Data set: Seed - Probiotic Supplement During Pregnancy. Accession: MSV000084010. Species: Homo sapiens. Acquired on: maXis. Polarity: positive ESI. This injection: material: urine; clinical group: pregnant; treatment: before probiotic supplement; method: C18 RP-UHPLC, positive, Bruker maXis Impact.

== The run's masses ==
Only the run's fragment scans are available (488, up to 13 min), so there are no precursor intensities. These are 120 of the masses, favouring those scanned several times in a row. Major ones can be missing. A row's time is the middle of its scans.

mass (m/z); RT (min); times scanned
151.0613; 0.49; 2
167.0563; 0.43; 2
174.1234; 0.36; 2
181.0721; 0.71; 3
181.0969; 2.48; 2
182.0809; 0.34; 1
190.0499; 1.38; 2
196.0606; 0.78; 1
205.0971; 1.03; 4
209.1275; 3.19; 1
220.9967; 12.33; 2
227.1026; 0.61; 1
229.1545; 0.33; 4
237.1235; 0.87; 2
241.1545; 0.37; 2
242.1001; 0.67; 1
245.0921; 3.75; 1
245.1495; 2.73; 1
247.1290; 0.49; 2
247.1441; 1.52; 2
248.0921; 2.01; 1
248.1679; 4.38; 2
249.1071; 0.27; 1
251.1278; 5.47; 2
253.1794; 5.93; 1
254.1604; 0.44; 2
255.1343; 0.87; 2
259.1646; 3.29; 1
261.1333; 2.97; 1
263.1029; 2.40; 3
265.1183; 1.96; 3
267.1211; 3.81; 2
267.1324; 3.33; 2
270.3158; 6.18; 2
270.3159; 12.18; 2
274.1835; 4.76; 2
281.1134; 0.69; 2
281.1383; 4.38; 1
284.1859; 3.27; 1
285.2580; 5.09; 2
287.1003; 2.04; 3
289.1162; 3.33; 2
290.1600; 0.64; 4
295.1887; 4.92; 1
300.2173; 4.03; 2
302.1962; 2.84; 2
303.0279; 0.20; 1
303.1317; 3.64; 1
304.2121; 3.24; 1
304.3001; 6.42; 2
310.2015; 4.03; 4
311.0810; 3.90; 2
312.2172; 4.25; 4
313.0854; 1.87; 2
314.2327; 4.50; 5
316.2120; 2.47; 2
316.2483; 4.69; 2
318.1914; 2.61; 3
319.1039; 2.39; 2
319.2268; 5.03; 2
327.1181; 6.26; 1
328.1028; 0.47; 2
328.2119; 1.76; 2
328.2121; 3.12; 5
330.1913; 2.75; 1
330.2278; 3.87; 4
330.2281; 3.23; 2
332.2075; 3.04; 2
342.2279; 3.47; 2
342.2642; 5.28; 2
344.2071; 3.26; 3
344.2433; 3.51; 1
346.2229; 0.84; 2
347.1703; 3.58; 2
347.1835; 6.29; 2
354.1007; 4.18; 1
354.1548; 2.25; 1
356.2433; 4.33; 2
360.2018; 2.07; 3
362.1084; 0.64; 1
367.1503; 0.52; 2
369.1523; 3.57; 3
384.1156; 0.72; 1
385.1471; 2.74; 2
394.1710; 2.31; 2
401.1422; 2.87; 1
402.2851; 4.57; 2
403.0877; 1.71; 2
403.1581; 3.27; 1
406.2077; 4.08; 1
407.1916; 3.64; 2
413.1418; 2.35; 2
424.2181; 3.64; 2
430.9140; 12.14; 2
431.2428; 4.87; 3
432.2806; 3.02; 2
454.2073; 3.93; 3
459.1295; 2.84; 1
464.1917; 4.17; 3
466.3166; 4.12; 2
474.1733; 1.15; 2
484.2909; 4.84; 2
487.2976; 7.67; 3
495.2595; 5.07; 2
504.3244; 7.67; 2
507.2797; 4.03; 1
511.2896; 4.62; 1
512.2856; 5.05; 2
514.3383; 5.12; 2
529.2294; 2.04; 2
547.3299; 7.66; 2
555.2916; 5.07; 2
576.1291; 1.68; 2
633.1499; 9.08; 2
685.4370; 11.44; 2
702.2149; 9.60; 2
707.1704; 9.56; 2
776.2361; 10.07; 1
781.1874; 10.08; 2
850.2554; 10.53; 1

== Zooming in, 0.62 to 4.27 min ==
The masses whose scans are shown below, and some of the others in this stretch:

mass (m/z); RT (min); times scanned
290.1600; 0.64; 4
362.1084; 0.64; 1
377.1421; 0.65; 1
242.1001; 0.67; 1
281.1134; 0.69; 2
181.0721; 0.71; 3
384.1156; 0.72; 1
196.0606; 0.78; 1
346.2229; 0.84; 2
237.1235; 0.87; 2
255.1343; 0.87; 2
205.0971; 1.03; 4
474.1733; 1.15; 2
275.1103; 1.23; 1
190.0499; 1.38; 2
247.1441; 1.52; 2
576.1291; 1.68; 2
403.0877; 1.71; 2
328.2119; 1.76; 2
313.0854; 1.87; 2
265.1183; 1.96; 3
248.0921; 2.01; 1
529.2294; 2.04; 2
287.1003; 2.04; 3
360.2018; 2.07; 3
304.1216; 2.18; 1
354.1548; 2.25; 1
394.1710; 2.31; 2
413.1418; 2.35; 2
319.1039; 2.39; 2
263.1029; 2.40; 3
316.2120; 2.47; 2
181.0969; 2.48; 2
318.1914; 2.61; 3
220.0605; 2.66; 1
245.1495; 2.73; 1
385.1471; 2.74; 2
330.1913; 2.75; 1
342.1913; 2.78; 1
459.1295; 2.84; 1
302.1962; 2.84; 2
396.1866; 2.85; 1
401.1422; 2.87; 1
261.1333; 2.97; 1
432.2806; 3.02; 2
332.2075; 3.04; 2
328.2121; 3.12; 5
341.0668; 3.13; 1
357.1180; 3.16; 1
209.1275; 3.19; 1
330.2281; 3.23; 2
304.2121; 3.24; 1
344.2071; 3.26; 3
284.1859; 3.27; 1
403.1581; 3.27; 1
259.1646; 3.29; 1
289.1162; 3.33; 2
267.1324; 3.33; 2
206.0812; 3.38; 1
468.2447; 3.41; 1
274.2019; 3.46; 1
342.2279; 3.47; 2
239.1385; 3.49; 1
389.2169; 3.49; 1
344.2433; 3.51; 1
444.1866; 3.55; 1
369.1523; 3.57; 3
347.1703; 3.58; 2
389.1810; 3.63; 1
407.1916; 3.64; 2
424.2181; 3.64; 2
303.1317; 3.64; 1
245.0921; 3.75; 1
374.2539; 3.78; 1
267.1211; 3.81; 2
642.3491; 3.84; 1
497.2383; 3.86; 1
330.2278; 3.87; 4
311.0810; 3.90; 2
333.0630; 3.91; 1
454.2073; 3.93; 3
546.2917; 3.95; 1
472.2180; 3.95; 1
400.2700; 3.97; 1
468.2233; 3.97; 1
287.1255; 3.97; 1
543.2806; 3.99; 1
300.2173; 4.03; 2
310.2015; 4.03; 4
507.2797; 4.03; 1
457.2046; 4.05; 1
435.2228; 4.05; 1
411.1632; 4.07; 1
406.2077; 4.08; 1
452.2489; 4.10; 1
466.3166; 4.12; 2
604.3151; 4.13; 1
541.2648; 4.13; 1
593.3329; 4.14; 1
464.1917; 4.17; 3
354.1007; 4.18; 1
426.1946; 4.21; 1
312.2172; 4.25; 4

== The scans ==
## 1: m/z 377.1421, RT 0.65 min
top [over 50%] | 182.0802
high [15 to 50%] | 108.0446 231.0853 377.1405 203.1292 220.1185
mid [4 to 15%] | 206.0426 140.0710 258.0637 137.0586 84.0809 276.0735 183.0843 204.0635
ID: By mass alone: 108.0446 C6H6NO+, 84.0809 C5H10N+.

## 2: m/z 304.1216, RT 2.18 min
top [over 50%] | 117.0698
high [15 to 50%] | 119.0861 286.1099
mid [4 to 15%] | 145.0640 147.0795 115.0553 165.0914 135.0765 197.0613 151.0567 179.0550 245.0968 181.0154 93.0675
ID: Ranked ion formulas (unconfirmed): C16H19ClN3O+, score 0.10. Mass differences fit H2O to 286.1099. By mass alone: 117.0698 C9H9+.

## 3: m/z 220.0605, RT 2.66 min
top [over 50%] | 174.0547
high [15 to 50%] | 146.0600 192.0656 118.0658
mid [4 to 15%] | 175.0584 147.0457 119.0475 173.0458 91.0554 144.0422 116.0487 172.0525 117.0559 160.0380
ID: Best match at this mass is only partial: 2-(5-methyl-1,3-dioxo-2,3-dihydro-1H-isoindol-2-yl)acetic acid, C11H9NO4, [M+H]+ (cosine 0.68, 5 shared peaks). Ranked ion formulas (unconfirmed): C11H10NO4+, score 0.91. If right, neutral C11H9NO4, [M+H]+. If C11H10NO4+: assigned ions: 192.0656 C10H10NO3+, 174.0547 C10H8NO2+, 146.0600 C9H8NO+, 118.0658 C8H8N+, 116.0487 C8H6N+. Mass differences fit CO to 192.0656, CH2O2 to 174.0547, C2H2O3 to 146.0600.

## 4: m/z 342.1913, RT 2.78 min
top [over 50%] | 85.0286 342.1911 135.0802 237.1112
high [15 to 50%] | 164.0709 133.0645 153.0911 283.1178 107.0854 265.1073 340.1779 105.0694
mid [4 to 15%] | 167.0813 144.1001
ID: Ion formula probably C17H28NO6+. Estimated probability 0.53.
Annotated peaks:
  85.0286: C4H5O2+
  105.0694: C8H9+
  107.0854: C8H11+
  133.0645: C9H9O+
  135.0802: C9H11O+
  153.0911: C9H13O2+ loss of C8H15NO4
  164.0709: C9H10NO2+ loss of C8H18O4
  237.1112: C13H17O4+ loss of C4H11NO2
  265.1073: C14H17O5+
  283.1178: C14H19O6+ loss of C3H9N
  342.1911: C17H28NO6+ (precursor)

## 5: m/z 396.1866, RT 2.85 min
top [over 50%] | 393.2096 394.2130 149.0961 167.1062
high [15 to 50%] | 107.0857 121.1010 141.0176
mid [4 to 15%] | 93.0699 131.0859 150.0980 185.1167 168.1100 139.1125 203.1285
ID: C16H30NO10+; most likely C16H26O10 as [M+NH4]+. No structure assigned. Estimated probability 0.92.
Annotated peaks:
  93.0699: C7H9+
  107.0857: C8H11+
  121.1010: C9H13+
  131.0859: C10H11+
  141.0176: C6H5O4+
  149.0961: C10H13O+
  167.1062: C10H15O2+
  185.1167: C10H17O3+

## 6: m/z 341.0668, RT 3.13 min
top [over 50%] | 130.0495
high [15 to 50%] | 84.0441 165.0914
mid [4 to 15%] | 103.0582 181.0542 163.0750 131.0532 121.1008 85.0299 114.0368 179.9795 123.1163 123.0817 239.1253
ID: Tentatively Thujan-3-ol, CC(=O)NC(CSC(S)=NCCCC[S+](C)[O-])C(=O)O (C11H20N2O4S3, [M+H]+). Estimated probability 0.57.
Possible structures for C11H20N2O4S3 [M+H]+ (probability):
  Thujan-3-ol, CC(=O)NC(CSC(S)=NCCCC[S+](C)[O-])C(=O)O: 0.57
  not listed: 0.43
Annotated peaks:
  84.0441: C4H6NO+
  103.0582: C5H11S+
  114.0368: C5H8NS+
  121.1008: C9H13+
  123.1163: C9H15+
  130.0495: C5H8NO3+
  163.0750: C10H11O2+
  165.0914: C10H13O2+

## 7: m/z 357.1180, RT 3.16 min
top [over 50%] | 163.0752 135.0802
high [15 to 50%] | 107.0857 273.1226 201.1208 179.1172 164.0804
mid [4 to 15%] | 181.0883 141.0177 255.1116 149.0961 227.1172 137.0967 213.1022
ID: C16H21O9+; most likely C16H20O9 as [M+H]+. No structure assigned. Estimated probability 0.73.
Annotated peaks:
  107.0857: C8H11+
  135.0802: C9H11O+
  137.0967: C9H13O+
  141.0177: C6H5O4+
  149.0961: C10H13O+
  163.0752: C10H11O2+ loss of C6H10O7

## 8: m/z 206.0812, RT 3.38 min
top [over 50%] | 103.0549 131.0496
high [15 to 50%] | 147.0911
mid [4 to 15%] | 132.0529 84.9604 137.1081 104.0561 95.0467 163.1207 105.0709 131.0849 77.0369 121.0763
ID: Ion formula probably C11H12NO3+. This spectrum alone may not be enough to confirm it. Estimated probability 0.76.
Annotated peaks:
  103.0549: C8H7+ loss of C3H5NO3
  131.0496: C9H7O+ loss of C2H5NO2
  131.0849: C10H11+ loss of CHNO3

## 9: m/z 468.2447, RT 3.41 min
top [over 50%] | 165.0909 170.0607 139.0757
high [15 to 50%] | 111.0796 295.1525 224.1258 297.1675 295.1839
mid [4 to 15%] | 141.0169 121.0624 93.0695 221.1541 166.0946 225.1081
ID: Ion formula probably C20H38NO11+. Another ion of the same compound would help confirm this. Estimated probability 0.65.
Annotated peaks:
  93.0695: C7H9+
  111.0796: C7H11O+
  139.0757: C8H11O2+
  165.0909: C10H13O2+
  170.0607: C11H8NO+
  221.1541: C14H21O2+

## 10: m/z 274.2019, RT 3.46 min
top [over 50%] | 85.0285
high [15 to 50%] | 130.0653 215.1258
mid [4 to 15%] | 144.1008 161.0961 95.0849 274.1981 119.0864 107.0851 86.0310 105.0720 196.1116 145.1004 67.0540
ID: Ion formula probably C14H28NO4+. Estimated probability 0.55.
Annotated peaks:
  67.0540: C5H7+
  85.0285: C4H5O2+ loss of C10H23NO2
  95.0849: C7H11+ loss of C7H17NO4
  107.0851: C8H11+
  130.0653: C9H8N+
  144.1008: C7H14NO2+ loss of C7H14O2
  145.1004: C11H13+
  161.0961: C11H13O+
  274.1981: C14H28NO4+ (precursor)

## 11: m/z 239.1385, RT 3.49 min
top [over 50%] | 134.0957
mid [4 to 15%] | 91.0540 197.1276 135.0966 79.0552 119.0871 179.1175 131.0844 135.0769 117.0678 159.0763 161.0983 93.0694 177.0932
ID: Composition C12H19N2O3+; not identified further. A better scan would help confirm this. Estimated probability 0.96.
Annotated peaks:
  91.0540: C7H7+ loss of C5H12N2O3
  93.0694: C7H9+ loss of C5H10N2O3
  131.0844: C10H11+ loss of C2H8N2O3
  134.0957: C9H12N+ loss of C3H7NO3
  135.0769: C4H11N2O3+ loss of C8H8
  159.0763: C6H11N2O3+ loss of C6H8
  179.1175: C10H15N2O+ loss of C2H4O2
  197.1276: C10H17N2O2+ loss of C2H2O

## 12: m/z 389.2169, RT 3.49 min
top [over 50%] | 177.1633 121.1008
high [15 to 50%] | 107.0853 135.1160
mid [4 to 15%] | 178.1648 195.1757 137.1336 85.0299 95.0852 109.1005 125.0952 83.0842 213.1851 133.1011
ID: C19H33O8+; most likely C19H32O8 as [M+H]+. No structure assigned. Estimated probability 0.84.
Annotated peaks:
  95.0852: C7H11+
  107.0853: C8H11+
  109.1005: C8H13+
  121.1008: C9H13+
  125.0952: C8H13O+
  133.1011: C10H13+
  135.1160: C10H15+
  177.1633: C13H21+
  213.1851: C13H25O2+ loss of C6H8O6

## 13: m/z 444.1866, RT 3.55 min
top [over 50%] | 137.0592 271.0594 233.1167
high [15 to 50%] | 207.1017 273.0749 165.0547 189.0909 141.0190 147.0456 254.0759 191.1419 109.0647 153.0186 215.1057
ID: C20H30NO10+; most likely C20H26O10 as [M+NH4]+. No structure assigned. A better scan would help confirm this. Estimated probability 0.90.
Possible structures for C20H26O10 [M+NH4]+ (probability):
  delta-CEHC glucuronide, Cc1cc(OC2OC(C(=O)O)C(O)C(O)C2O)cc2c1OC(C)(CCC(=O)O)CC2: 0.11
  not listed: 0.89
Annotated peaks:
  109.0647: C7H9O+
  137.0592: C8H9O2+
  153.0186: C7H5O4+
  165.0547: C9H9O3+
  189.0909: C12H13O2+
  191.1419: C13H19O+
  207.1017: C12H15O3+
  215.1057: C14H15O2+
  233.1167: C14H17O3+

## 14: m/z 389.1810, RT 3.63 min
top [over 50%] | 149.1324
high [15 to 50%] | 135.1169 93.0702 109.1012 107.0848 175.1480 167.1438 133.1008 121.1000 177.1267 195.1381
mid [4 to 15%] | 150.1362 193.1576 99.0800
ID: Ion formula probably C18H29O9+. Estimated probability 0.90.
Annotated peaks:
  93.0702: C7H9+
  99.0800: C6H11O+
  107.0848: C8H11+
  109.1012: C8H13+
  133.1008: C10H13+
  135.1169: C10H15+
  149.1324: C11H17+
  175.1480: C13H19+
  177.1267: C12H17O+
  193.1576: C13H21O+ loss of C5H8O8
  195.1381: C12H19O2+ loss of C6H10O7

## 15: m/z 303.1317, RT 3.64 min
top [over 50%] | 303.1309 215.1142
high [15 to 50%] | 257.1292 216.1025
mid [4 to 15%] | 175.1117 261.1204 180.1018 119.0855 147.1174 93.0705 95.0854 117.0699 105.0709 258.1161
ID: Ion formula probably C14H20N2NaO4+. Estimated probability 0.55.
Annotated peaks:
  93.0705: C7H9+
  95.0854: C7H11+
  117.0699: C9H9+ loss of C5H11N2NaO4
  119.0855: C9H11+ loss of C5H9N2NaO4
  147.1174: C11H15+ loss of C3H5N2NaO4
  175.1117: C12H15O+ loss of C2H5N2NaO3
  180.1018: C10H14NO2+ loss of C4H6NNaO2
  215.1142: C11H16N2NaO+ loss of C3H4O3
  216.1025: C13H14NO2+
  261.1204: C12H18N2NaO3+ loss of C2H2O
  303.1309: C14H20N2NaO4+ (precursor)

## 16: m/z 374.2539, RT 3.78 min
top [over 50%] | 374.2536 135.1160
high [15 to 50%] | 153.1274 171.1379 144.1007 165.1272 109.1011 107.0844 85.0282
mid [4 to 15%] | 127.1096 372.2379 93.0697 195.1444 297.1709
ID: C19H36NO6+; most likely C19H35NO6 as [M+H]+. No structure assigned. Estimated probability 0.77.
Possible structures for C19H35NO6 [M+H]+ (probability):
  CCCCCC(O)C1CCC(CC(=O)OC(CC(=O)[O-])C[N+](C)(C)C)O1 (in silico): 0.12
  not listed: 0.88
Annotated peaks:
  85.0282: C4H5O2+
  93.0697: C7H9+
  107.0844: C8H11+
  109.1011: C8H13+
  135.1160: C10H15+
  144.1007: C7H14NO2+
  153.1274: C10H17O+
  165.1272: C11H17O+
  171.1379: C10H19O2+
  374.2536: C19H36NO6+ (precursor)

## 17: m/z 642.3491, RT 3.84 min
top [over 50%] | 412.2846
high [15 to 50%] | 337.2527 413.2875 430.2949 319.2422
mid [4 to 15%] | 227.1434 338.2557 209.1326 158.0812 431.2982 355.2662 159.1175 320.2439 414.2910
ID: [M+H]+ of C32H51NO12; a weak lead is CC(CCC(=O)NCC(=O)O)C1CCC2C3C(O)CC4CC(OC5OC(C(=O)O)C(O)C(O)C5O)CCC4(C)C3CC(O)C12C or something close to it. Estimated probability 0.52.
Possible structures for C32H51NO12 [M+H]+ (probability):
  CC(CCC(=O)NCC(=O)O)C1CCC2C3C(O)CC4CC(OC5OC(C(=O)O)C(O)C(O)C5O)CCC4(C)C3CC(O)C12C: 0.41
  CC(CCC(=O)NCC(=O)O)C1CCC2C3C(O)CC4CC(O)CCC4(C)C3CC(OC3OC(C(=O)O)C(O)C(O)C3O)C12C (in silico): 0.04
  CC(CCC(=O)NCC(=O)O)C1CCC2C3CCC4CC(OC5OC(C(=O)O)C(O)C(O)C5O)CC(O)C4(C)C3CC(O)C12C: 0.04
  not listed: 0.51
Annotated peaks:
  158.0812: C7H12NO3+
  159.1175: C12H15+
  209.1326: C16H17+
  227.1434: C16H19O+
  319.2422: C24H31+
  337.2527: C24H33O+
  412.2846: C26H38NO3+
  430.2949: C26H40NO4+

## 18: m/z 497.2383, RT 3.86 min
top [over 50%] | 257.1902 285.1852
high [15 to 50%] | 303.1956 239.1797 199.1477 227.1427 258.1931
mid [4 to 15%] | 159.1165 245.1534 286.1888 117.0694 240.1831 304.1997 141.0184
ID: C25H37O10+; most likely C25H36O10 as [M+H]+. No structure assigned. Estimated probability 0.88.
Annotated peaks:
  117.0694: C9H9+
  141.0184: C6H5O4+
  159.1165: C12H15+
  199.1477: C15H19+
  227.1427: C16H19O+
  239.1797: C18H23+
  245.1534: C16H21O2+
  257.1902: C18H25O+
  285.1852: C19H25O2+
  303.1956: C19H27O3+ loss of C6H10O7

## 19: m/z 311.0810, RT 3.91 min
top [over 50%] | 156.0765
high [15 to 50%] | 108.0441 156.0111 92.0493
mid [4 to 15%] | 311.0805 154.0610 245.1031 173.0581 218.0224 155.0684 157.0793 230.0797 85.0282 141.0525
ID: Likely Sulfadimethoxine, COc1cc(NS(=O)(=O)c2ccc(N)cc2)nc(OC)n1 (C12H14N4O4S, [M+H]+). Estimated probability 0.79.
Possible structures for C12H14N4O4S [M+H]+ (probability):
  Sulfadimethoxine, COc1cc(NS(=O)(=O)c2ccc(N)cc2)nc(OC)n1: 0.79
  sulphamoprine, COc1cc(OC)nc(NS(=O)(=O)c2ccc(N)cc2)n1: 0.09
  Sulfadoxine, COc1ncnc(NS(=O)(=O)c2ccc(N)cc2)c1OC: 0.05
  not listed: 0.07
Annotated peaks:
  85.0282: C4H5O2+
  92.0493: C6H6N+ from *c1ccc(N)cc1
  108.0441: C6H6NO+
  154.0610: C6H8N3O2+ from *Nc1cc(OC)nc(OC)n1
  156.0111: C6H6NO2S+ from *S(=O)(=O)c1ccc(N)cc1
  156.0765: C6H10N3O2+ from *Nc1cc(OC)nc(OC)n1
  173.0581: C9H7N3O+•
  218.0224: C6H8N3O4S+ from *S(=O)(=O)Nc1cc(OC)nc(OC)n1
  245.1031: C12H13N4O2+ loss of H2O2S
  311.0805: C12H15N4O4S+ (precursor)

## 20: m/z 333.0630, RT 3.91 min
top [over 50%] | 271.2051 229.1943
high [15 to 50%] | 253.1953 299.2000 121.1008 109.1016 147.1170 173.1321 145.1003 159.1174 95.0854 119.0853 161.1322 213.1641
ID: Appears at about the same time as scan 19, and the two masses fit one molecule, C12H14N4O4S, as [M+H]+ there and [M+Na]+ here. So this ion is probably C12H14N4NaO4S+.

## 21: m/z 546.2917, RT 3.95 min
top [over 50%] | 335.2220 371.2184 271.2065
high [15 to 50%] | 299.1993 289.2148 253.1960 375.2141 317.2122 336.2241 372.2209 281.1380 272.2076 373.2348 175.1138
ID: Composition C26H44NO11+; not identified further.

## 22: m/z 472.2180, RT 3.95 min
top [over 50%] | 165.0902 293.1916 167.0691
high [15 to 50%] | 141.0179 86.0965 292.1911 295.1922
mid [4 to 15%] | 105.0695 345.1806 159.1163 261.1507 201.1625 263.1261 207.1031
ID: Ion formula probably C22H34NO10+. A better scan would help confirm this. Estimated probability 0.71.
Possible structures for C22H30O10 [M+NH4]+ (probability):
  alpha-CEHC glucuronide, Cc1c(C)c2c(c(C)c1OC1OC(C(=O)O)C(O)C(O)C1O)CCC(C)(CCC(=O)O)O2: 0.13
  not listed: 0.87
Annotated peaks:
  105.0695: C8H9+
  141.0179: C6H5O4+
  159.1163: C12H15+
  165.0902: C10H13O2+
  167.0691: C9H11O3+
  201.1625: C15H21+
  207.1031: C15H13N+•
  261.1507: C19H19N+•
  292.1911: C17H26NO3+ loss of C5H8O7
  295.1922: C20H25NO+•

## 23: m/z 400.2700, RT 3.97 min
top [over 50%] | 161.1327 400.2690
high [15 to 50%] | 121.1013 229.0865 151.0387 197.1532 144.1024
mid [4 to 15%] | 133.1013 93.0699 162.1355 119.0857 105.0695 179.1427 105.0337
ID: A weak lead: CAR 14:2;O2, C21H37NO6, [M+H]+. Estimated probability 0.51.
Annotated peaks:
  93.0699: C7H9+
  105.0337: C7H5O+
  105.0695: C8H9+
  119.0857: C9H11+
  121.1013: C9H13+
  133.1013: C10H13+
  144.1024: C7H14NO2+
  151.0387: C8H7O3+
  161.1327: C12H17+
  179.1427: C12H19O+
  197.1532: C12H21O2+
  400.2690: C21H38NO6+ (precursor)

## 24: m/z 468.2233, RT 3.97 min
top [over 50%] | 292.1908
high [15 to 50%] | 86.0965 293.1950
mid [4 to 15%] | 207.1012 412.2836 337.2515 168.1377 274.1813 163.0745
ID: C23H34NO9+; most likely C23H33NO9 as [M+H]+. No structure assigned. Estimated probability 0.84.
Possible structures for C23H33NO9 [M+H]+ (probability):
  COc1cc(CCCCC(=O)N2CCCCC2)ccc1OC1OC(C(=O)O)C(O)C(O)C1O (in silico): 0.21
  not listed: 0.79
Annotated peaks:
  86.0965: C5H12N+
  163.0745: C10H11O2+
  168.1377: C10H18NO+
  207.1012: C12H15O3+
  292.1908: C17H26NO3+ loss of C6H8O6

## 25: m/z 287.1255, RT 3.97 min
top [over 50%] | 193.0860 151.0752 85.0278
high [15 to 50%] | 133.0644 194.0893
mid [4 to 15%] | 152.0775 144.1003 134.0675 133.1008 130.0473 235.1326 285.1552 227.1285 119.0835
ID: Ion formula probably C15H20NaO4+. Estimated probability 0.84.
Annotated peaks:
  85.0278: C4H5O2+
  133.0644: C9H9O+ loss of C6H11NaO3
  133.1008: C10H13+ loss of C5H7NaO4
  151.0752: C9H11O2+ loss of C6H9NaO2
  193.0860: C11H13O3+ loss of C4H7NaO
  235.1326: C14H19O3+ loss of CHNaO

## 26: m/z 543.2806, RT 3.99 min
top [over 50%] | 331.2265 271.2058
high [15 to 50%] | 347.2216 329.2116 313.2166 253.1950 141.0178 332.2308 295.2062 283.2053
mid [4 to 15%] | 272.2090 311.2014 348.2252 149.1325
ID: C27H43O11+; most likely C27H42O11 as [M+H]+. No structure assigned. Estimated probability 0.94.
Possible structures for C27H42O11 [M+H]+ (probability):
  CC12CCC(OC3OC(C(=O)O)C(O)C(O)C3O)CC1CCC1C2C(=O)CC2(C)C1CCC2(O)C(O)CO: 0.23
  Cortolone-3-glucuronide, CC12CC(OC3OC(C(=O)O)C(O)C(O)C3O)CCC1CCC1C2C(=O)CC2(C)C1CCC2(O)C(O)CO: 0.13
  CC12CCC(O)CC1CCC1C2C(O)CC2(C)C1CCC2(O)C(=O)COC1OC(C(=O)O)C(O)C(O)C1O: 0.05
  not listed: 0.59
Annotated peaks:
  141.0178: C6H5O4+
  149.1325: C11H17+
  253.1950: C19H25+
  271.2058: C19H27O+
  283.2053: C20H27O+
  295.2062: C21H27O+
  313.2166: C21H29O2+
  329.2116: C21H29O3+
  331.2265: C21H31O3+
  347.2216: C21H31O4+ loss of C6H12O7

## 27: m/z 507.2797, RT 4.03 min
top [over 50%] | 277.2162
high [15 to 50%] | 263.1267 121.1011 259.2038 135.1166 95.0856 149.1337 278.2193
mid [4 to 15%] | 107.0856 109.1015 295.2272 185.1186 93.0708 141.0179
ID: C24H43O11+; most likely C24H42O11 as [M+H]+. No structure assigned. Estimated probability 0.76.
Annotated peaks:
  95.0856: C7H11+
  107.0856: C8H11+
  109.1015: C8H13+
  121.1011: C9H13+
  135.1166: C10H15+
  141.0179: C6H5O4+
  263.1267: C15H19O4+
  277.2162: C18H29O2+
  295.2272: C18H31O3+

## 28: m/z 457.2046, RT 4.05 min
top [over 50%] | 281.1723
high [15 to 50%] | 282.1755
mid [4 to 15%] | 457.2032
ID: C20H34NaO10+; most likely C20H34O10 as [M+Na]+. No structure assigned. Another ion of the same compound would help confirm this. Estimated probability 0.85.
Annotated peaks:
  281.1723: C14H26NaO4+ loss of C6H8O6
  457.2032: C20H34NaO10+ (precursor)

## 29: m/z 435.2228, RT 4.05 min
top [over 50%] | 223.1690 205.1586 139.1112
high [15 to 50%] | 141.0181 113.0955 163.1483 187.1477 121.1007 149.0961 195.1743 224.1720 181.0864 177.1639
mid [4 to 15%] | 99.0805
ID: Comes out with scan 28, and together they fit one molecule, C20H34O10, as [M+Na]+ there and [M+H]+ here. So this ion is probably C20H35O10+.
Annotated peaks:
  99.0805: C6H11O+
  113.0955: C7H13O+
  121.1007: C9H13+
  139.1112: C9H15O+
  141.0181: C6H5O4+
  149.0961: C10H13O+
  163.1483: C12H19+
  177.1639: C13H21+
  181.0864: C10H13O3+
  187.1477: C14H19+
  195.1743: C13H23O+
  205.1586: C14H21O+
  223.1690: C14H23O2+

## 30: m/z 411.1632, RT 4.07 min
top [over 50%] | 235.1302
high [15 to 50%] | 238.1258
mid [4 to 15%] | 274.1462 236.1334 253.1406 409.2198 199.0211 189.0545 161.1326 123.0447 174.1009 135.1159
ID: C18H28NaO9+; most likely C18H28O9 as [M+Na]+. No structure assigned. Estimated probability 0.92.
Annotated peaks:
  123.0447: C7H7O2+
  135.1159: C10H15+
  161.1326: C12H17+
  189.0545: C11H9O3+
  199.0211: C6H8NaO6+
  235.1302: C12H20NaO3+ loss of C6H8O6
  253.1406: C12H22NaO4+ loss of C6H6O5

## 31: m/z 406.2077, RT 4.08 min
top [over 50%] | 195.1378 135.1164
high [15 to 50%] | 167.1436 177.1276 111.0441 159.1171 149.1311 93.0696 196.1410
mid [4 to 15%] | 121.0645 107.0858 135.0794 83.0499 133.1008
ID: Elutes with scan 30, and together they fit one molecule, C18H28O9, as [M+Na]+ there and [M+NH4]+ here. So this ion is probably C18H32NO9+.
Annotated peaks:
  83.0499: C5H7O+
  93.0696: C7H9+
  107.0858: C8H11+
  111.0441: C6H7O2+
  121.0645: C8H9O+
  133.1008: C10H13+
  135.0794: C9H11O+
  135.1164: C10H15+
  159.1171: C12H15+
  167.1436: C11H19O+
  177.1276: C12H17O+
  195.1378: C12H19O2+

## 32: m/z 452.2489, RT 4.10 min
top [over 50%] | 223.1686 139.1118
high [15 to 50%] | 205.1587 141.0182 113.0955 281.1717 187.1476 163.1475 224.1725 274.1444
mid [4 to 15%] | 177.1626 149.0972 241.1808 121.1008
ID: Elutes with scan 28, and together they fit one molecule, C20H34O10, as [M+Na]+ there and [M+NH4]+ here. That would make the ion C20H38NO10+.
Annotated peaks:
  113.0955: C7H13O+
  121.1008: C9H13+
  139.1118: C9H15O+
  141.0182: C6H5O4+
  163.1475: C12H19+
  177.1626: C13H21+
  187.1476: C14H19+
  205.1587: C14H21O+
  223.1686: C14H23O2+

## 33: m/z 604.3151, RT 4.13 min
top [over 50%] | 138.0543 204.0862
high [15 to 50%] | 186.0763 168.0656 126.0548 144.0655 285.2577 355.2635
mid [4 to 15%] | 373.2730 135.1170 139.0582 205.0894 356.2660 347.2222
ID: By mass alone: 168.0656 C8H10NO3+, 144.0655 C6H10NO3+, 138.0543 C7H8NO2+, 135.1170 C10H15+, 126.0548 C6H8NO2+.

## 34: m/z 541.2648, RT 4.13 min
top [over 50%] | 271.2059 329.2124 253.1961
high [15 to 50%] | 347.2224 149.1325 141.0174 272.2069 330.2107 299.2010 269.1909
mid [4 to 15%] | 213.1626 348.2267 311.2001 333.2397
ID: Composition C27H41O11+; not identified further. A better scan would help confirm this.

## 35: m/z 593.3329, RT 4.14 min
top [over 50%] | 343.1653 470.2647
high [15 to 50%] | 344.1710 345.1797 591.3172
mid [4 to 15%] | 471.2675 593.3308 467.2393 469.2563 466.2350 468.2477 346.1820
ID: C33H45N4O6+; most likely C33H44N4O6 as [M+H]+. No structure assigned. Estimated probability 0.87. Class: Tetrapyrroles and derivatives.
Possible structures for C33H44N4O6 [M+H]+ (probability):
  CCC1=C(C)C(=O)NC1CC1=NC(=Cc2[nH]c(CC3NC(=O)C(CC)C3C)c(C)c2CCC(=O)O)C(CCC(=O)O)=C1C (in silico): 0.12
  CCC=C(C)C(Cc1[nH]c(C=C2N=C(CC3NC(=O)C(C)=C3CC)C(C)=C2CCC(=O)O)c(CCC(=O)O)c1C)NC=O: 0.04
  not listed: 0.84
Annotated peaks:
  343.1653: C19H23N2O4+
  345.1797: C19H25N2O4+
  468.2477: C26H34N3O5+ loss of C7H11NO
  470.2647: C26H36N3O5+ loss of C7H9NO
  593.3308: C33H45N4O6+ (precursor)

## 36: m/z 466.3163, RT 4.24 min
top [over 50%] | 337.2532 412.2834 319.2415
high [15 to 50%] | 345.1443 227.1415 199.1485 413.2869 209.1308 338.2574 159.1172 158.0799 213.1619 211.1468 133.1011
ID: Likely glycocholic acid, CC(CCC(=O)NCC(=O)O)C1CCC2C3C(O)CC4CC(O)CCC4(C)C3CC(O)C12C (C26H43NO6, [M+H]+). Estimated probability 0.85. Class: Steroids and steroid derivatives.
Possible structures for C26H43NO6 [M+H]+ (probability):
  glycocholic acid, CC(CCC(=O)NCC(=O)O)C1CCC2C3C(O)CC4CC(O)CCC4(C)C3CC(O)C12C: 0.85
  not listed: 0.15
Annotated peaks:
  133.1011: C10H13+
  158.0799: C7H12NO3+ from *C(C)CCC(=O)NCC(=O)O
  159.1172: C12H15+
  199.1485: C15H19+
  211.1468: C16H19+
  319.2415: C24H31+
  337.2532: C24H33O+
  412.2834: C26H38NO3+ loss of 3 H2O

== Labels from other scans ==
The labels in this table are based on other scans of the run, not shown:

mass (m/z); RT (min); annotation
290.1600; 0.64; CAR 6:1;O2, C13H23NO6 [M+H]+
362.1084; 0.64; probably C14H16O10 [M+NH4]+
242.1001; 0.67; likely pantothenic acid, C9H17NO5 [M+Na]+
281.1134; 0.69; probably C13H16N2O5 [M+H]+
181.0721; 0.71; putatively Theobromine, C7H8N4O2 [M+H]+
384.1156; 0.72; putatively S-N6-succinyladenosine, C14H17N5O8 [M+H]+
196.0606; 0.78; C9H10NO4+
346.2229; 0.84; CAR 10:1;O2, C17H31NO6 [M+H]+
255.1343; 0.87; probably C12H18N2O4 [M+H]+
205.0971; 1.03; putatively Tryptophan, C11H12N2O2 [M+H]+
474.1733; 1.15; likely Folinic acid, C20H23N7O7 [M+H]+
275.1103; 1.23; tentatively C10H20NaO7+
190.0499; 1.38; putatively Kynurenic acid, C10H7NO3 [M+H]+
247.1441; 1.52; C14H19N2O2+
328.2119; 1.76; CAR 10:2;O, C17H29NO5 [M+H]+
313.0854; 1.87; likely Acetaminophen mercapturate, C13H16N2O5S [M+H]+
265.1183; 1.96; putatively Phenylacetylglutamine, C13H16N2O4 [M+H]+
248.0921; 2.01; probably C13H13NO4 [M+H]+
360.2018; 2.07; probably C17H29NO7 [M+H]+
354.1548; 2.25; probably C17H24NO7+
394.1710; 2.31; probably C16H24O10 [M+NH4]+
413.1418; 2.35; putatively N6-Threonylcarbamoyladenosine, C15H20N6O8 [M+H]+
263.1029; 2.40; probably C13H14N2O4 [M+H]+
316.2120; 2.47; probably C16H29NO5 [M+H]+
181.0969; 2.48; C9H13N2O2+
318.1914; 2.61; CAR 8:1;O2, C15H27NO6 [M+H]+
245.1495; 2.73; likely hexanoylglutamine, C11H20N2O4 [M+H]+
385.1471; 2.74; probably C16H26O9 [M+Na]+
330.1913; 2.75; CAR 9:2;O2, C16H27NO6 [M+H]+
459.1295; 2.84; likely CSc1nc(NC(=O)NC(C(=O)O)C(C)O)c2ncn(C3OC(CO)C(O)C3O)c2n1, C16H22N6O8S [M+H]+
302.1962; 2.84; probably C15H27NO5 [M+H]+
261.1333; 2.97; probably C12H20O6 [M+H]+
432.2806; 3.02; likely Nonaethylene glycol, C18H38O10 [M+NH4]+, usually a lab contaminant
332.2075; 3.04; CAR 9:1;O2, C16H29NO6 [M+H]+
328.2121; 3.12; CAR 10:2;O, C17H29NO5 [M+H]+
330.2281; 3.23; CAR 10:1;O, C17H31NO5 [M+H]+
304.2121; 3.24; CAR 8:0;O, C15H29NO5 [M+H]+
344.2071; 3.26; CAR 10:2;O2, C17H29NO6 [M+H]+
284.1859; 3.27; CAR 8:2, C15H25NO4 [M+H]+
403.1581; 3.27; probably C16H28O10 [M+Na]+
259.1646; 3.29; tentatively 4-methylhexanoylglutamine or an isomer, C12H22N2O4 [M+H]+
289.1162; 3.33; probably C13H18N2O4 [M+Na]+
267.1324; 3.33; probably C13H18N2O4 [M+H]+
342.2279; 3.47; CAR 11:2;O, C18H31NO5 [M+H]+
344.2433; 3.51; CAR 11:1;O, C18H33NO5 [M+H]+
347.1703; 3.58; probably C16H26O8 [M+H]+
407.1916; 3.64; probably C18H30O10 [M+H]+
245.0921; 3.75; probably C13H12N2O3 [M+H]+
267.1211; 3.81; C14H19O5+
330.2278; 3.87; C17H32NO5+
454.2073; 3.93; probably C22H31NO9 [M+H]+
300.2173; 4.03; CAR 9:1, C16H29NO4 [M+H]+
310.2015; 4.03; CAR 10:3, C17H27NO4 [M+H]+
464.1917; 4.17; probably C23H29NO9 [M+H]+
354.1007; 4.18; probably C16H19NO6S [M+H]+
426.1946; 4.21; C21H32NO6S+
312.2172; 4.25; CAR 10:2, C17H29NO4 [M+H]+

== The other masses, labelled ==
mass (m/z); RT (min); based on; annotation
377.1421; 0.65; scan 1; unassigned
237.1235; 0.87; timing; probably [M+H-H2O]+ of the molecule that gives 255.1343 (C12H18N2O4)
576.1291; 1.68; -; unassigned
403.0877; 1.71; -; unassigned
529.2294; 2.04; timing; probably [2M+H]+ of the molecule that gives 265.1183 (putatively Phenylacetylglutamine)
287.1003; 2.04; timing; probably [M+Na]+ of the molecule that gives 265.1183 (putatively Phenylacetylglutamine)
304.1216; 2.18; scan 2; unassigned
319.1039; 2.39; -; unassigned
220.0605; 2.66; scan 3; unassigned
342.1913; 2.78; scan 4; tentatively C17H28NO6+
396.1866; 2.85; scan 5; probably C16H26O10 [M+NH4]+
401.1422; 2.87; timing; probably [M+Na]+ of the molecule that gives 396.1866 (C16H26O10)
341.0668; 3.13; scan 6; tentatively Thujan-3-ol, C11H20N2O4S3 [M+H]+
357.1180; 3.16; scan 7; probably C16H20O9 [M+H]+
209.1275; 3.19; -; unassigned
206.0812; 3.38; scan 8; tentatively C11H12NO3+
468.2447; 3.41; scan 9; tentatively C20H38NO11+
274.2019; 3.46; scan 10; tentatively C14H28NO4+
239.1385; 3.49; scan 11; probably C12H19N2O3+
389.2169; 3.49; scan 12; probably C19H32O8 [M+H]+
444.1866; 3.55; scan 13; probably C20H26O10 [M+NH4]+
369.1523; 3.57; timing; probably [M+Na]+ of the molecule that gives 347.1703 (C16H26O8)
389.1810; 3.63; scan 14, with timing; probably [M+H-H2O]+ of the molecule that gives 407.1916 (C18H30O10)
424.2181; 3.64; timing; probably [M+NH4]+ of the molecule that gives 407.1916 (C18H30O10)
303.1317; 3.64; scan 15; tentatively C14H20N2NaO4+
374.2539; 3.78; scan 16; probably C19H35NO6 [M+H]+
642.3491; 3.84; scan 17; tentatively CC(CCC(=O)NCC(=O)O)C1CCC2C3C(O)CC4CC(OC5OC(C(=O)O)C(O)C(O)C5O)CCC4(C)C3CC(O)C12C or an isomer, C32H51NO12 [M+H]+
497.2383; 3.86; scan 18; probably C25H36O10 [M+H]+
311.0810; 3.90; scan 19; likely Sulfadimethoxine, C12H14N4O4S [M+H]+, often an added standard
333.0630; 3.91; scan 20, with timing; probably [M+Na]+ of the molecule that gives 311.0810 (likely Sulfadimethoxine), often an added standard
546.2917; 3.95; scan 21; probably C26H44NO11+
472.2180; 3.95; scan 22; tentatively C22H34NO10+
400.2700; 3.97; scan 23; tentatively CAR 14:2;O2, C21H37NO6 [M+H]+
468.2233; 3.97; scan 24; probably C23H33NO9 [M+H]+
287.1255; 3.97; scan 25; tentatively C15H20NaO4+
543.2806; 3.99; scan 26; probably C27H42O11 [M+H]+
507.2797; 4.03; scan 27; probably C24H42O11 [M+H]+
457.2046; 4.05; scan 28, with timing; probably [M+Na]+ of the molecule that gives 435.2228 (C20H34O10)
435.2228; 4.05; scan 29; probably C20H34O10 [M+H]+
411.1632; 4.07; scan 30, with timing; probably [M+Na]+ of the molecule that gives 406.2077 (C18H28O9)
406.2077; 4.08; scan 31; probably C18H28O9 [M+NH4]+
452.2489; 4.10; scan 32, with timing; probably [M+NH4]+ of the molecule that gives 435.2228 (C20H34O10)
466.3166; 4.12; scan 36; likely glycocholic acid, C26H43NO6 [M+H]+
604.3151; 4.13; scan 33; unassigned
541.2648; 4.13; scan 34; probably C27H41O11+
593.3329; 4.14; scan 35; probably C33H44N4O6 [M+H]+

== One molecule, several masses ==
- At 0.87 min, 2 masses probably come from one molecule, C12H18N2O4: 255.1343 [M+H]+ and 237.1235 [M+H-H2O]+.
- At 1.96 min, 3 masses probably come from one molecule, putatively Phenylacetylglutamine (C13H16N2O4): 265.1183 [M+H]+, 287.1003 [M+Na]+ and 529.2294 [2M+H]+.
- At 2.85 min, 2 masses probably come from one molecule, C16H26O10: 396.1866 [M+NH4]+ and 401.1422 [M+Na]+.
- At 3.58 min, 2 masses probably come from one molecule, C16H26O8: 347.1703 [M+H]+ and 369.1523 [M+Na]+.
- At 3.64 min, 3 masses probably come from one molecule, C18H30O10: 407.1916 [M+H]+, 424.2181 [M+NH4]+ and 389.1810 [M+H-H2O]+.
- At 3.90 min, 2 masses probably come from one molecule, likely Sulfadimethoxine (C12H14N4O4S), often an added standard: 311.0810 [M+H]+ and 333.0630 [M+Na]+.
- At 4.05 min, 3 masses probably come from one molecule, C20H34O10: 435.2228 [M+H]+, 457.2046 [M+Na]+ and 452.2489 [M+NH4]+.
- At 4.08 min, 2 masses probably come from one molecule, C18H28O9: 406.2077 [M+NH4]+ and 411.1632 [M+Na]+.